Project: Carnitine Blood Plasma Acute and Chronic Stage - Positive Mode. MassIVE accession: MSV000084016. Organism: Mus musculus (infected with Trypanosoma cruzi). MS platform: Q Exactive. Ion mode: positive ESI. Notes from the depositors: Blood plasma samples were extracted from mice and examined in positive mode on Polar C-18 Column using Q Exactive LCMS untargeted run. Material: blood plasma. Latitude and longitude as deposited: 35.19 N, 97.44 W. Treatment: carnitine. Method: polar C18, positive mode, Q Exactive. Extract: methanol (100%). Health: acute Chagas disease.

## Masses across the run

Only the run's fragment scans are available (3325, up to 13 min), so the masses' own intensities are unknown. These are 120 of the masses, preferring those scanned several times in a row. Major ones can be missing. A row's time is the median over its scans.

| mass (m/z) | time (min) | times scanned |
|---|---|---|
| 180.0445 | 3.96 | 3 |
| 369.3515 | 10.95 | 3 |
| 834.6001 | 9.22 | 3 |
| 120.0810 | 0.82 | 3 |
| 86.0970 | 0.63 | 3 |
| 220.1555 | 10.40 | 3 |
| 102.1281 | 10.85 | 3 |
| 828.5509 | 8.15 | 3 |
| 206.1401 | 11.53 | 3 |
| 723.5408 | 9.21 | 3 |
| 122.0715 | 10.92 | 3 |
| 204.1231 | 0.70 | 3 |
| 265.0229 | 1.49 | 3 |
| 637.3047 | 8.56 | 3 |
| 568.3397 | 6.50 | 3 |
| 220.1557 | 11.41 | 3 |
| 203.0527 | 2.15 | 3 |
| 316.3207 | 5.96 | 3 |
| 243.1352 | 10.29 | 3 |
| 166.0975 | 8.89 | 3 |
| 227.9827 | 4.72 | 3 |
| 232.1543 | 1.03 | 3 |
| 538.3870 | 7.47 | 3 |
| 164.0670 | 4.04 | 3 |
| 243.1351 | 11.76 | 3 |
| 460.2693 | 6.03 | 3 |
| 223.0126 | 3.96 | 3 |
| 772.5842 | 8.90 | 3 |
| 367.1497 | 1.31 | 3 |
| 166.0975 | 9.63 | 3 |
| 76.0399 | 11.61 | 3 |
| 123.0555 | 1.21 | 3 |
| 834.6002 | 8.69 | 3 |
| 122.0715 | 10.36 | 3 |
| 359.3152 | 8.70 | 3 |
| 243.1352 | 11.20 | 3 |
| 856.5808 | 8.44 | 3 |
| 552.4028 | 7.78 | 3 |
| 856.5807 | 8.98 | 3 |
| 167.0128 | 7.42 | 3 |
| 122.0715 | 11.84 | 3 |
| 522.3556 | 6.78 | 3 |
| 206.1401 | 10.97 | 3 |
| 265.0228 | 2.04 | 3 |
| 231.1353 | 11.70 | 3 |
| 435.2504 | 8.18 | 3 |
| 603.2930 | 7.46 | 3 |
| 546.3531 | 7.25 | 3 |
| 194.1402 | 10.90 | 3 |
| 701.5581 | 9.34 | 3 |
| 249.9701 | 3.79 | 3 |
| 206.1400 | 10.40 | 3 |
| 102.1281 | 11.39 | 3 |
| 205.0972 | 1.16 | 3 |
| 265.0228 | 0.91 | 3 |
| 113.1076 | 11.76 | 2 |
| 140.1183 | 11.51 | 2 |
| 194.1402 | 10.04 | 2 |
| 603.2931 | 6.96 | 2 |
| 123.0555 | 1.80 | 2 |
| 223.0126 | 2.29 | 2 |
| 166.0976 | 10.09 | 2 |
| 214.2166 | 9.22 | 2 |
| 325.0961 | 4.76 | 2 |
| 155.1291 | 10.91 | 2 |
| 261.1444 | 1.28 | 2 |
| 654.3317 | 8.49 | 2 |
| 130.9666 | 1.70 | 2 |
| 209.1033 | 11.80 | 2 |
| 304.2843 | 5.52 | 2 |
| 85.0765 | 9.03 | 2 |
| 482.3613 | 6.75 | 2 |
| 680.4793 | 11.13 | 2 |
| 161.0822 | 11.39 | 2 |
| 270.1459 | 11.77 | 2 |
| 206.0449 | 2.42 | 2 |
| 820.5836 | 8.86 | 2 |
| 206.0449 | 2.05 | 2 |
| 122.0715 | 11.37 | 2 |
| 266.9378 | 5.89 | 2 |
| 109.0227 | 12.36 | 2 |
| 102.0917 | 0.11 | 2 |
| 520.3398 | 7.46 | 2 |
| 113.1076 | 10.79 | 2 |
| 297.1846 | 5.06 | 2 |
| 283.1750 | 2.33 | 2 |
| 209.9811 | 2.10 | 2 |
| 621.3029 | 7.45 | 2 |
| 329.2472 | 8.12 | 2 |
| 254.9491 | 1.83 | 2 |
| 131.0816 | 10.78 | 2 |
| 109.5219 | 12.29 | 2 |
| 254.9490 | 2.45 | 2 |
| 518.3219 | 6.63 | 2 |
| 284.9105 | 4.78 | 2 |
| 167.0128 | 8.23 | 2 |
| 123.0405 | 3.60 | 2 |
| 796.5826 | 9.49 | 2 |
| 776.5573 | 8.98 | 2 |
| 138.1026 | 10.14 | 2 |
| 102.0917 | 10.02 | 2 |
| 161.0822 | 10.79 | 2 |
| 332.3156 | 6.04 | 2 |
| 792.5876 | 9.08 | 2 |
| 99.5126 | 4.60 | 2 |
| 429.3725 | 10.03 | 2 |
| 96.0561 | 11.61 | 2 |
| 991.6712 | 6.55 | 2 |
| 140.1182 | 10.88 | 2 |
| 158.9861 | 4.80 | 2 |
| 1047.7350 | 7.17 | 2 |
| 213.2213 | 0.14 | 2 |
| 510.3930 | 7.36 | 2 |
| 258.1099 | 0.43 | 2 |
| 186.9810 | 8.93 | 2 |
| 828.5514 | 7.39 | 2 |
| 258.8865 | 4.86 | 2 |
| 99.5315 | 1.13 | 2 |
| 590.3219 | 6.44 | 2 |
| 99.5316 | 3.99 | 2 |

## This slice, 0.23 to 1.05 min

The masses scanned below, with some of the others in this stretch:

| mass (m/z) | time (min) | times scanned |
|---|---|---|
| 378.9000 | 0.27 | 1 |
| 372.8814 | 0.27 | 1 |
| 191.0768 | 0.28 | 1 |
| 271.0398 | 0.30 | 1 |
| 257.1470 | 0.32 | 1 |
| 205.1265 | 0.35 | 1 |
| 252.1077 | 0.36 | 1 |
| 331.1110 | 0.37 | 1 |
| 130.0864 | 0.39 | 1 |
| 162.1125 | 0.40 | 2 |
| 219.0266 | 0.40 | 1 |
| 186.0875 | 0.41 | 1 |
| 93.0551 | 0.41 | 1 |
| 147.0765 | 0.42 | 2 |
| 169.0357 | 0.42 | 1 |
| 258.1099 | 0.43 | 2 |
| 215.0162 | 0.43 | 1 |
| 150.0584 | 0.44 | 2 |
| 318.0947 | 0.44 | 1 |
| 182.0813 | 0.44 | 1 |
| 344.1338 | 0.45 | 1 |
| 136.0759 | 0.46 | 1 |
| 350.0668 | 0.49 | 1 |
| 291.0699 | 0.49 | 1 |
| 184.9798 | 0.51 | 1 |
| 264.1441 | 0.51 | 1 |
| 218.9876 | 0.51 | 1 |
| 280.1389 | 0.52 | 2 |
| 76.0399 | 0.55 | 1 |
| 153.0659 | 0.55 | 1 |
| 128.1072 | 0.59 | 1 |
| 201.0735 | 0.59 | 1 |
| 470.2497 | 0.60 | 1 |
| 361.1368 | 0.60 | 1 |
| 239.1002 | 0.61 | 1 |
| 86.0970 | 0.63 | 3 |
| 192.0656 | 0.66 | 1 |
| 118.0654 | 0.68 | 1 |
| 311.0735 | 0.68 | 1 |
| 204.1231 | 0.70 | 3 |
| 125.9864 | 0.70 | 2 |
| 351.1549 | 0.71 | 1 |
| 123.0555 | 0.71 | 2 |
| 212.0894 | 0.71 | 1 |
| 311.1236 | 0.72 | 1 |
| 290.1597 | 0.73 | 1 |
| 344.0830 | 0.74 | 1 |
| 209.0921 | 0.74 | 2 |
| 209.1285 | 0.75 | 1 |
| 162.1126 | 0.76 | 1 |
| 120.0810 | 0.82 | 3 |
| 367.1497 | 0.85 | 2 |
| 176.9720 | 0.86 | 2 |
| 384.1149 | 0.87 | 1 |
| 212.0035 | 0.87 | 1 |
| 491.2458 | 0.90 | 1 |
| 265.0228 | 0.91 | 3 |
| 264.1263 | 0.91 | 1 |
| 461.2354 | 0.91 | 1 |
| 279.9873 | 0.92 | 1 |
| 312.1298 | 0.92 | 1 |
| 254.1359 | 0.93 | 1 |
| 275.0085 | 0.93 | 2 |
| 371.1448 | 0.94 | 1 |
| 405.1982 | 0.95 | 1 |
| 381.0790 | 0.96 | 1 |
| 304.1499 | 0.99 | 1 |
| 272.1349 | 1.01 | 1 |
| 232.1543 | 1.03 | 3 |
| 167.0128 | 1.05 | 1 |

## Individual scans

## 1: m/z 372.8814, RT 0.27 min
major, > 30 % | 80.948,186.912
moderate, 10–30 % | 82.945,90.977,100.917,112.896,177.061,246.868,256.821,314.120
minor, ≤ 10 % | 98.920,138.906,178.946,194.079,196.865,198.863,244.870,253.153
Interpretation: Likely inorganic or metal-containing ion.

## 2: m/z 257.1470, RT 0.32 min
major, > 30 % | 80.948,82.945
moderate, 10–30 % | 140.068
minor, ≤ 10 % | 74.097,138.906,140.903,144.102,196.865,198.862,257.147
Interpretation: Best ion formula, uncertain: C10H22N2NaO4+. Some main peaks are unassigned, so the spectrum may be mixed.

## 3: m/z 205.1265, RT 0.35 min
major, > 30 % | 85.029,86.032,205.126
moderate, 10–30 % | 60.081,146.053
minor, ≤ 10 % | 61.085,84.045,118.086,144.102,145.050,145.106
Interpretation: Composition C9H18NO4+; not identified further. The selected precursor is its M+1 isotope peak.

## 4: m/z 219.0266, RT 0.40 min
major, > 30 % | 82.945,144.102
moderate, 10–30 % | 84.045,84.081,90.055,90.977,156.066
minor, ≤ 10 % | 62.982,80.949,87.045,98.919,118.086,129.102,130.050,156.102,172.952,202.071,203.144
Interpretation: Small ions: 130.050 C5H8NO3+, 90.055 C3H8NO2+, 84.045 C4H6NO+. Possible markers: 84.045 (glutamate or glutamine fragment).

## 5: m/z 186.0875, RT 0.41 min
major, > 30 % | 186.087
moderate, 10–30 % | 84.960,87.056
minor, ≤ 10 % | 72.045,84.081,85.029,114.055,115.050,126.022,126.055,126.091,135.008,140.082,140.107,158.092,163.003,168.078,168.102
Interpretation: Composition C7H12N3O3+; not identified further. A better scan would help confirm this.
Peak formulas, by exact mass:
  m/z 72.045 C3H6NO+
  m/z 84.081 C5H10N+
  m/z 85.029 C4H5O2+
  m/z 87.056 C3H7N2O+ loss of C4H5NO2
  m/z 114.055 C5H8NO2+ loss of C2H4N2O
  m/z 115.050 C4H7N2O2+ loss of C3H5NO
  m/z 126.055 C6H8NO2+ loss of CH4N2O
  m/z 140.082 C6H10N3O+ loss of CH2O2
  m/z 158.092 C6H12N3O2+ loss of CO
  m/z 168.078 C7H10N3O2+ loss of H2O
  m/z 186.087 precursor

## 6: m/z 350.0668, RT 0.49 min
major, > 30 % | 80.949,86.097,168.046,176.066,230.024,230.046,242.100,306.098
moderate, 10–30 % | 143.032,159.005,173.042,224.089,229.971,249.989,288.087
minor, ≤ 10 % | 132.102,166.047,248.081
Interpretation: Small ions: 86.097 C5H12N+. Possible markers: 86.097 (leucine or isoleucine immonium).

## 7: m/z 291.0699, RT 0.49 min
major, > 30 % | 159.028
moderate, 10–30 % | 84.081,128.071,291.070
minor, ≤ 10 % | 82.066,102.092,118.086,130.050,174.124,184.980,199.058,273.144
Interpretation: [M+Na]+ of C10H12N4O5; a weak lead is Inosine, O=c1nc[nH]c2c1ncn2C1OC(CO)C(O)C1O or something close to it.
Peak formulas, by exact mass:
  m/z 82.066 C5H8N+
  m/z 84.081 C5H10N+
  m/z 128.071 C6H10NO2+
  m/z 159.028 C5H4N4NaO+
  m/z 291.070 precursor
Chance of each structure for C10H12N4O5 [M+Na]+:
  Inosine, O=c1nc[nH]c2c1ncn2C1OC(CO)C(O)C1O: 0.38
  Allopurinol riboside, OCC1OC(n2ncc3c(O)ncnc32)C(O)C1O: 0.08
  not listed: 0.54

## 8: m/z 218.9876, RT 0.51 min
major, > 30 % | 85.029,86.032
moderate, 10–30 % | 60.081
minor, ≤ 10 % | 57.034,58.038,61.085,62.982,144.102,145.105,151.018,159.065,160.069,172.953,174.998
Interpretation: Not annotated.

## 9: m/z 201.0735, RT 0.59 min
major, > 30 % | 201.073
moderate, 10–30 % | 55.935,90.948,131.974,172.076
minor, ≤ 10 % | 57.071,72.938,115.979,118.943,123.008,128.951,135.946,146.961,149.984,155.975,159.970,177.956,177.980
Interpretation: Likely inorganic or metal-containing ion.

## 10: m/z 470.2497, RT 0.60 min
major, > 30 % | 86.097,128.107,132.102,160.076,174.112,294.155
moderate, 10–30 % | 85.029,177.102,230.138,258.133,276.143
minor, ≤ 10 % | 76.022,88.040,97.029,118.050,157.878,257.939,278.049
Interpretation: Small ions: 132.102 C6H14NO2+, 118.050 C4H8NO3+, 97.029 C5H5O2+, 86.097 C5H12N+, 85.029 C4H5O2+. Possible markers: 86.097 (leucine or isoleucine immonium).

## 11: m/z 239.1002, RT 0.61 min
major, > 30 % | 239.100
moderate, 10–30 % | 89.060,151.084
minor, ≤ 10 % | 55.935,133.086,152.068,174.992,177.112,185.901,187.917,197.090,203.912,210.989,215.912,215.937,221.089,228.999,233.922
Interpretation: Tentatively 2,5-Bis(acetylamino)pentanoic acid, CC(=O)NCCCC(NC(C)=O)C(=O)O (C9H16N2O4, [M+Na]+).
Peak formulas, by exact mass:
  m/z 89.060 C4H9O2+
  m/z 133.086 C6H13O3+
  m/z 151.084 C6H12N2NaO+ loss of C3H4O3
  m/z 152.068 C6H11NNaO2+ loss of C3H5NO2
  m/z 197.090 C7H14N2NaO3+ loss of C2H2O
  m/z 221.089 C9H14N2NaO3+ loss of H2O
  m/z 239.100 precursor
Chance of each structure for C9H16N2O4 [M+Na]+:
  2,5-Bis(acetylamino)pentanoic acid, CC(=O)NCCCC(NC(C)=O)C(=O)O: 0.52
  not listed: 0.48

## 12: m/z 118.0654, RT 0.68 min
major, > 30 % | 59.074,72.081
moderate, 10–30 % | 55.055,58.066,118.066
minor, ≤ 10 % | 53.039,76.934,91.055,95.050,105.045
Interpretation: Composition C8H8N+; not identified further.

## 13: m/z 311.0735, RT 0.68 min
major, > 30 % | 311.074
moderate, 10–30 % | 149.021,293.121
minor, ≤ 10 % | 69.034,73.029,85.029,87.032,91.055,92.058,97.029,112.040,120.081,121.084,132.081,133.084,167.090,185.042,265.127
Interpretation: Losses from the precursor: C6H10O5 to 149.021. Small ions: 132.081 C9H10N+, 120.081 C8H10N+, 112.040 C5H6NO2+, 97.029 C5H5O2+, 91.055 C7H7+, 85.029 C4H5O2+, 73.029 C3H5O2+, 69.034 C4H5O+. Possible markers: 120.081 (phenylalanine immonium).

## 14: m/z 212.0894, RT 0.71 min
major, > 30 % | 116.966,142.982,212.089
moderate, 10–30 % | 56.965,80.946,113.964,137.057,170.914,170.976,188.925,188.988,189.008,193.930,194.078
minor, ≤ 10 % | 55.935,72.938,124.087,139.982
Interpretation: Composition C8H15NNaO4+; not identified further. Another ion of the same compound would help confirm this. Some main peaks are unassigned, so the spectrum may be mixed.

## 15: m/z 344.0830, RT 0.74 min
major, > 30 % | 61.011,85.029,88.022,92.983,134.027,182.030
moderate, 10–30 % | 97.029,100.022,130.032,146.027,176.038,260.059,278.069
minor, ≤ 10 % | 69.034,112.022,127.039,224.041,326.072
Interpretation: Losses from the precursor: C6H10O5 to 182.030. Tentative formulas, best first: C11H22NO7S2+, score 0.82. Top candidate: [M+H]+ of C11H21NO7S2. If C11H22NO7S2+: fragment formulas: 326.072 C11H20NO6S2+, 278.069 C10H16NO6S+, 260.059 C10H14NO5S+, 224.041 C7H14NO3S2+, 176.038 C6H10NO3S+, 146.027 C5H8NO2S+, 134.027 C4H8NO2S+, 130.032 C5H8NOS+, 127.039 C6H7O3+, 112.022 C5H6NS+, 100.022 C4H6NS+, 97.029 C5H5O2+, 88.022 C3H6NS+, 85.029 C4H5O2+, 69.034 C4H5O+, 61.011 C2H5S+.

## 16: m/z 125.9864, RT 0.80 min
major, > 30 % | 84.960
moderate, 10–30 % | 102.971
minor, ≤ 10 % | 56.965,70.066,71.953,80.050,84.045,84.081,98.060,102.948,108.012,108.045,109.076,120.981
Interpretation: Likely calcium adduct ion: CaC3H4NO2+.

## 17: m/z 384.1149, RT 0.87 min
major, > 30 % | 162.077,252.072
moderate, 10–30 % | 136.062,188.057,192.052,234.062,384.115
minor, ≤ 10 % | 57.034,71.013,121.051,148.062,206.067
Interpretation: Neutral formula C14H17N5O8 ([M+H]+); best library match S-N6-succinyladenosine, SMILES O=C(O)CC(Nc1ncnc2c1ncn2C1OC(CO)C(O)C1O)C(=O)O.
Peak formulas, by exact mass:
  m/z 121.051 C5H5N4+
  m/z 384.115 precursor

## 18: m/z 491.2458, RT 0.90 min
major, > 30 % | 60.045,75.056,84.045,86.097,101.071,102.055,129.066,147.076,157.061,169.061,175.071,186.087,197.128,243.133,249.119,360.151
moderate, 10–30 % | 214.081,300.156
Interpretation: Ion C19H35N6O9+, likely [M+H]+ of C19H34N6O9; structure open.
Peak formulas, by exact mass:
  m/z 60.045 C2H6NO+
  m/z 75.056 C2H7N2O+
  m/z 84.045 C4H6NO+
  m/z 86.097 C5H12N+
  m/z 101.071 C4H9N2O+
  m/z 102.055 C4H8NO2+
  m/z 129.066 C5H9N2O2+
  m/z 147.076 C5H11N2O3+
  m/z 157.061 C6H9N2O3+
  m/z 169.061 C7H9N2O3+
  m/z 175.071 C6H11N2O4+
  m/z 186.087 C7H12N3O3+
  m/z 197.128 C10H17N2O2+
  m/z 214.081 C6H10N6O3+•
  m/z 243.133 C9H17N5O3+•
  m/z 300.156 C13H22N3O5+
  m/z 360.151 C13H22N5O7+
Chance of each structure for C19H34N6O9 [M+H]+:
  CC(C)CC(NC(=O)C(CCC(N)=O)NC(=O)CNC(=O)C(CO)NC(=O)C(N)CO)C(=O)O (in silico): 0.22
  not listed: 0.78

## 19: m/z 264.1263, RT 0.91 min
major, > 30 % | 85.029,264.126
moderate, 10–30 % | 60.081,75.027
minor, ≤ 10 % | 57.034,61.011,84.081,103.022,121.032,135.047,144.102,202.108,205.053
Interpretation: Composition C11H22NO4S+; not identified further.
Peak formulas, by exact mass:
  m/z 60.081 C3H10N+
  m/z 75.027 C3H7S+
  m/z 85.029 C4H5O2+
  m/z 103.022 C4H7OS+
  m/z 205.053 C8H13O4S+ loss of C3H9N
  m/z 264.126 precursor

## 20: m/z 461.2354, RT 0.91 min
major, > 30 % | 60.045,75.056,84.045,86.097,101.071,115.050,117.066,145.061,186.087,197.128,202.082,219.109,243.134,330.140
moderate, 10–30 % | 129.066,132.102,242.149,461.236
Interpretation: Ion C18H33N6O8+, likely [M+H]+ of C18H32N6O8; structure open.
Peak formulas, by exact mass:
  m/z 60.045 C2H6NO+
  m/z 75.056 C2H7N2O+
  m/z 84.045 C4H6NO+
  m/z 86.097 C5H12N+
  m/z 101.071 C4H9N2O+
  m/z 115.050 C4H7N2O2+
  m/z 117.066 C4H9N2O2+
  m/z 129.066 C5H9N2O2+
  m/z 132.102 C6H14NO2+
  m/z 145.061 C5H9N2O3+
  m/z 186.087 C7H12N3O3+
  m/z 197.128 C10H17N2O2+
  m/z 202.082 C7H12N3O4+
  m/z 219.109 C7H15N4O4+
  m/z 242.149 C9H18N6O2+•
  m/z 243.134 C11H19N2O4+
  m/z 330.140 C12H20N5O6+
  m/z 461.236 precursor
Chance of each structure for C18H32N6O8 [M+H]+:
  CC(C)CC(NC(=O)C(CCC(N)=O)NC(=O)CNC(=O)CNC(=O)C(N)CO)C(=O)O (in silico): 0.13
  not listed: 0.87

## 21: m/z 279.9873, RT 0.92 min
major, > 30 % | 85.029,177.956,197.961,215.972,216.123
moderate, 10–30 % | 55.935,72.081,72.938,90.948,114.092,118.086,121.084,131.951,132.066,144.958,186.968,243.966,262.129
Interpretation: Likely inorganic or metal-containing ion.

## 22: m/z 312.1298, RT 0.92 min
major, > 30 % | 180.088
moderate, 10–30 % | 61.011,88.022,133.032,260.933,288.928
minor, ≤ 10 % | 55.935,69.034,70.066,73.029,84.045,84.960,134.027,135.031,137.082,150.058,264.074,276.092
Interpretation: Ion C12H18N5O5+, likely [M+H]+ of C12H17N5O5; structure open. Likely class: Purine nucleosides.
Peak formulas, by exact mass:
  m/z 70.066 C4H8N+
  m/z 73.029 C3H5O2+
  m/z 84.045 C4H6NO+
  m/z 180.088 C7H10N5O+
Chance of each structure for C12H17N5O5 [M+H]+:
  N2,N2-Dimethylguanosine, CN(C)c1nc2c(ncn2C2OC(CO)C(O)C2O)c(=O)[nH]1: 0.28
  CON(C)c1ncnc2c1ncn2C1OC(CO)C(O)C1O: 0.07
  not listed: 0.65

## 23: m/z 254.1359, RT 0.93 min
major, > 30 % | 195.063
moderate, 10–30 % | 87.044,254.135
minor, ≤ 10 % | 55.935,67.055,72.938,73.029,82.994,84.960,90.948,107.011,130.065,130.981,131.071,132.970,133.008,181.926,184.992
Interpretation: Best ion formula, uncertain: C11H21NNaO4+.
Peak formulas, by exact mass:
  m/z 87.044 C4H7O2+
  m/z 195.063 C8H12NaO4+ loss of C3H9N
  m/z 254.135 precursor

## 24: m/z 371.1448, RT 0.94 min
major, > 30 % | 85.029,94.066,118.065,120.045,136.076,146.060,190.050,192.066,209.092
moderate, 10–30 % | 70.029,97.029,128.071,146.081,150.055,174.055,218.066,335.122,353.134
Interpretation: Ion C16H23N2O8+, likely [M+H]+ of C16H22N2O8; structure open.
Peak formulas, by exact mass:
  m/z 70.029 C3H4NO+
  m/z 85.029 C4H5O2+
  m/z 94.066 C6H8N+
  m/z 97.029 C5H5O2+
  m/z 118.065 C8H8N+
  m/z 120.045 C7H6NO+
  m/z 128.071 C6H10NO2+
  m/z 136.076 C8H10NO+
  m/z 146.060 C9H8NO+
  m/z 150.055 C8H8NO2+
  m/z 174.055 C10H8NO2+
  m/z 190.050 C10H8NO3+
  m/z 192.066 C10H10NO3+
  m/z 209.092 C10H13N2O3+
  m/z 218.066 C8H12NO6+
  m/z 353.134 C16H21N2O7+ loss of H2O
Chance of each structure for C16H22N2O8 [M+H]+:
  NC(CC(=O)c1ccccc1NC1OC(CO)C(O)C(O)C1O)C(=O)O: 0.19
  Nc1ccccc1C(=O)CC(NC1OC(CO)C(O)C(O)C1O)C(=O)O (in silico): 0.09
  Nc1ccccc1C(=O)CC(NCC(=O)C(O)C(O)C(O)CO)C(=O)O (in silico): 0.03
  not listed: 0.69

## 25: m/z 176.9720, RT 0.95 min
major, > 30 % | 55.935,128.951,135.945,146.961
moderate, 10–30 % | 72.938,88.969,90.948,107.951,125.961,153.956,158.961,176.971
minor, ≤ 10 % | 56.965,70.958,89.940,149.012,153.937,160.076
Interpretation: Likely inorganic or metal-containing ion.

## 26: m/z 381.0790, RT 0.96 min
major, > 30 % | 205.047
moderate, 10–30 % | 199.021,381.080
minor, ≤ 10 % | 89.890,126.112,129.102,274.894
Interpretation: Best ion formula, uncertain: C15H18NaO10+.
Peak formulas, by exact mass:
  m/z 199.021 C6H8NaO6+
  m/z 205.047 C9H10NaO4+
  m/z 381.080 precursor
Chance of each structure for C15H18O10 [M+Na]+:
  CC(C(=O)O)c1ccc(O)cc1OC1OC(C(=O)O)C(O)C(O)C1O: 0.08
  COc1cc(C2CO2)cc(O)c1OC1OC(C(=O)O)C(O)C(O)C1O (in silico): 0.03
  not listed: 0.89

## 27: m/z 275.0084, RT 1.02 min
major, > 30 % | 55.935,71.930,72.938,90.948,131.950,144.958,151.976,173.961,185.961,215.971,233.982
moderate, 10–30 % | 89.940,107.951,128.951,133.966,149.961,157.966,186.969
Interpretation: Likely inorganic or metal-containing ion.

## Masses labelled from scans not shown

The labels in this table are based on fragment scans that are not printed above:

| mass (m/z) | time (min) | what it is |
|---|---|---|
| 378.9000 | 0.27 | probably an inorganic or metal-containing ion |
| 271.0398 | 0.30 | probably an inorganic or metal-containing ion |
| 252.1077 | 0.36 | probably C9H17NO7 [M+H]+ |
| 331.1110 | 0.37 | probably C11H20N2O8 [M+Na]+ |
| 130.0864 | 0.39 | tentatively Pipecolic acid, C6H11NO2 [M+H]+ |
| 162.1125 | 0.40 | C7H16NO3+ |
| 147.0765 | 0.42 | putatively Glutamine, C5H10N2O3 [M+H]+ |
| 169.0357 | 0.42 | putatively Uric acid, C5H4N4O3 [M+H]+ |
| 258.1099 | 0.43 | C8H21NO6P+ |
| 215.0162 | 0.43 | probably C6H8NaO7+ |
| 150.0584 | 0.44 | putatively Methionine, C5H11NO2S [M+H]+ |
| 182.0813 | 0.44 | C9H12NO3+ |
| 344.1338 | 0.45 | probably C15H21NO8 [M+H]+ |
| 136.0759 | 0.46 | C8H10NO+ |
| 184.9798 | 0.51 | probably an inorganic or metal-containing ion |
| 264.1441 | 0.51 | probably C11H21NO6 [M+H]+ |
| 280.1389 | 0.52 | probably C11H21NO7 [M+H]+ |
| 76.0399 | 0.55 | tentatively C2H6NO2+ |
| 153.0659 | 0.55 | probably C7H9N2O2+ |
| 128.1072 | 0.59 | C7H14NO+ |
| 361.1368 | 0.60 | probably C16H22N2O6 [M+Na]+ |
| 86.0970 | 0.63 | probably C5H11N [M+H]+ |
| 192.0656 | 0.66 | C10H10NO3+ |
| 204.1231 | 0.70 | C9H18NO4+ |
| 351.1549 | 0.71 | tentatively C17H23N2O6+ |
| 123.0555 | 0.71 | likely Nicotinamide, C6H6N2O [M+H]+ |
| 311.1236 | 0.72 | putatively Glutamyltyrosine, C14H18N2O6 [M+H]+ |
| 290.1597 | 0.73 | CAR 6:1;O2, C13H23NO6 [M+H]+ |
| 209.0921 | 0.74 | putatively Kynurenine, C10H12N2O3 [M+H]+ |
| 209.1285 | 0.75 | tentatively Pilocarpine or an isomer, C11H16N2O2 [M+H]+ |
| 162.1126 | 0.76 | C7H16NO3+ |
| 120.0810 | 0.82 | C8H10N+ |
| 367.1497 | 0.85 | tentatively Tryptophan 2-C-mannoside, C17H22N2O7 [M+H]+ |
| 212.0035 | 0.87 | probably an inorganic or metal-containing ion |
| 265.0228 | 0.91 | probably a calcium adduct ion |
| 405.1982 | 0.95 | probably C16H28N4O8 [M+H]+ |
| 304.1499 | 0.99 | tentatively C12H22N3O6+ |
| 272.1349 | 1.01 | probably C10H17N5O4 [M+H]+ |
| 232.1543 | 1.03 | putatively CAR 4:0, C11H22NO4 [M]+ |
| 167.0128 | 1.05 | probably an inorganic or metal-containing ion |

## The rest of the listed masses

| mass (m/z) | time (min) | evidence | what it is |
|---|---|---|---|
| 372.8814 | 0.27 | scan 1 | probably an inorganic or metal-containing ion |
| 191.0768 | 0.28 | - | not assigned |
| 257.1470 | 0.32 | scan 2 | tentatively C10H22N2NaO4+ (the spectrum may be mixed) |
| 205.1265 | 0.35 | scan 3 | perhaps an isotope peak of C9H18NO4+ |
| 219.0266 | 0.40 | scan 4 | not assigned |
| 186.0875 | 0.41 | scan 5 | probably C7H12N3O3+ |
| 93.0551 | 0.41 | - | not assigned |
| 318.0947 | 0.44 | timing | probably [M+K]+ of the molecule that gives 280.1389 (C11H21NO7) |
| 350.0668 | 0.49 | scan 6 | not assigned |
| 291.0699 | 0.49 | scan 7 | tentatively Inosine or an isomer, C10H12N4O5 [M+Na]+ |
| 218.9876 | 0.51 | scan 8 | not assigned |
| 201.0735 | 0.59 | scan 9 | probably an inorganic or metal-containing ion |
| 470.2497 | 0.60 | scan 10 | not assigned |
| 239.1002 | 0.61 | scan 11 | tentatively 2,5-Bis(acetylamino)pentanoic acid, C9H16N2O4 [M+Na]+ |
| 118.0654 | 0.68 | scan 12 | probably C8H8N+ |
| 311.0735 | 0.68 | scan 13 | not assigned |
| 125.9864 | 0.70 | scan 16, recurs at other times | probably a calcium adduct ion (perhaps background, or a peak's tail) |
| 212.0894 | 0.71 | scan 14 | probably C8H15NNaO4+ (the spectrum may be mixed) |
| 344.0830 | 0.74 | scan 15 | not assigned |
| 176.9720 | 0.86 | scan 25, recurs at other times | probably an inorganic or metal-containing ion (perhaps background, or a peak's tail) |
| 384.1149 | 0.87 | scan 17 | putatively S-N6-succinyladenosine, C14H17N5O8 [M+H]+ |
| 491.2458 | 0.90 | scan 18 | probably C19H34N6O9 [M+H]+ |
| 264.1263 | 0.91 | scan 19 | C11H22NO4S+ |
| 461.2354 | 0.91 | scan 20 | probably C18H32N6O8 [M+H]+ |
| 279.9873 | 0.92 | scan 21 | probably an inorganic or metal-containing ion |
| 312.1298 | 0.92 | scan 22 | probably C12H17N5O5 [M+H]+ |
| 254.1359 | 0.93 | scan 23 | tentatively C11H21NNaO4+ |
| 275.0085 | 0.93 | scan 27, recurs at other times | probably an inorganic or metal-containing ion (perhaps background, or a peak's tail) |
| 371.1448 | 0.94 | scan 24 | probably C16H22N2O8 [M+H]+ |
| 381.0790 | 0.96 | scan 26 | tentatively C15H18NaO10+ |

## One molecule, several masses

- At 0.52 min, 2 masses probably come from one molecule, C11H21NO7: 280.1389 [M+H]+ and 318.0947 [M+K]+.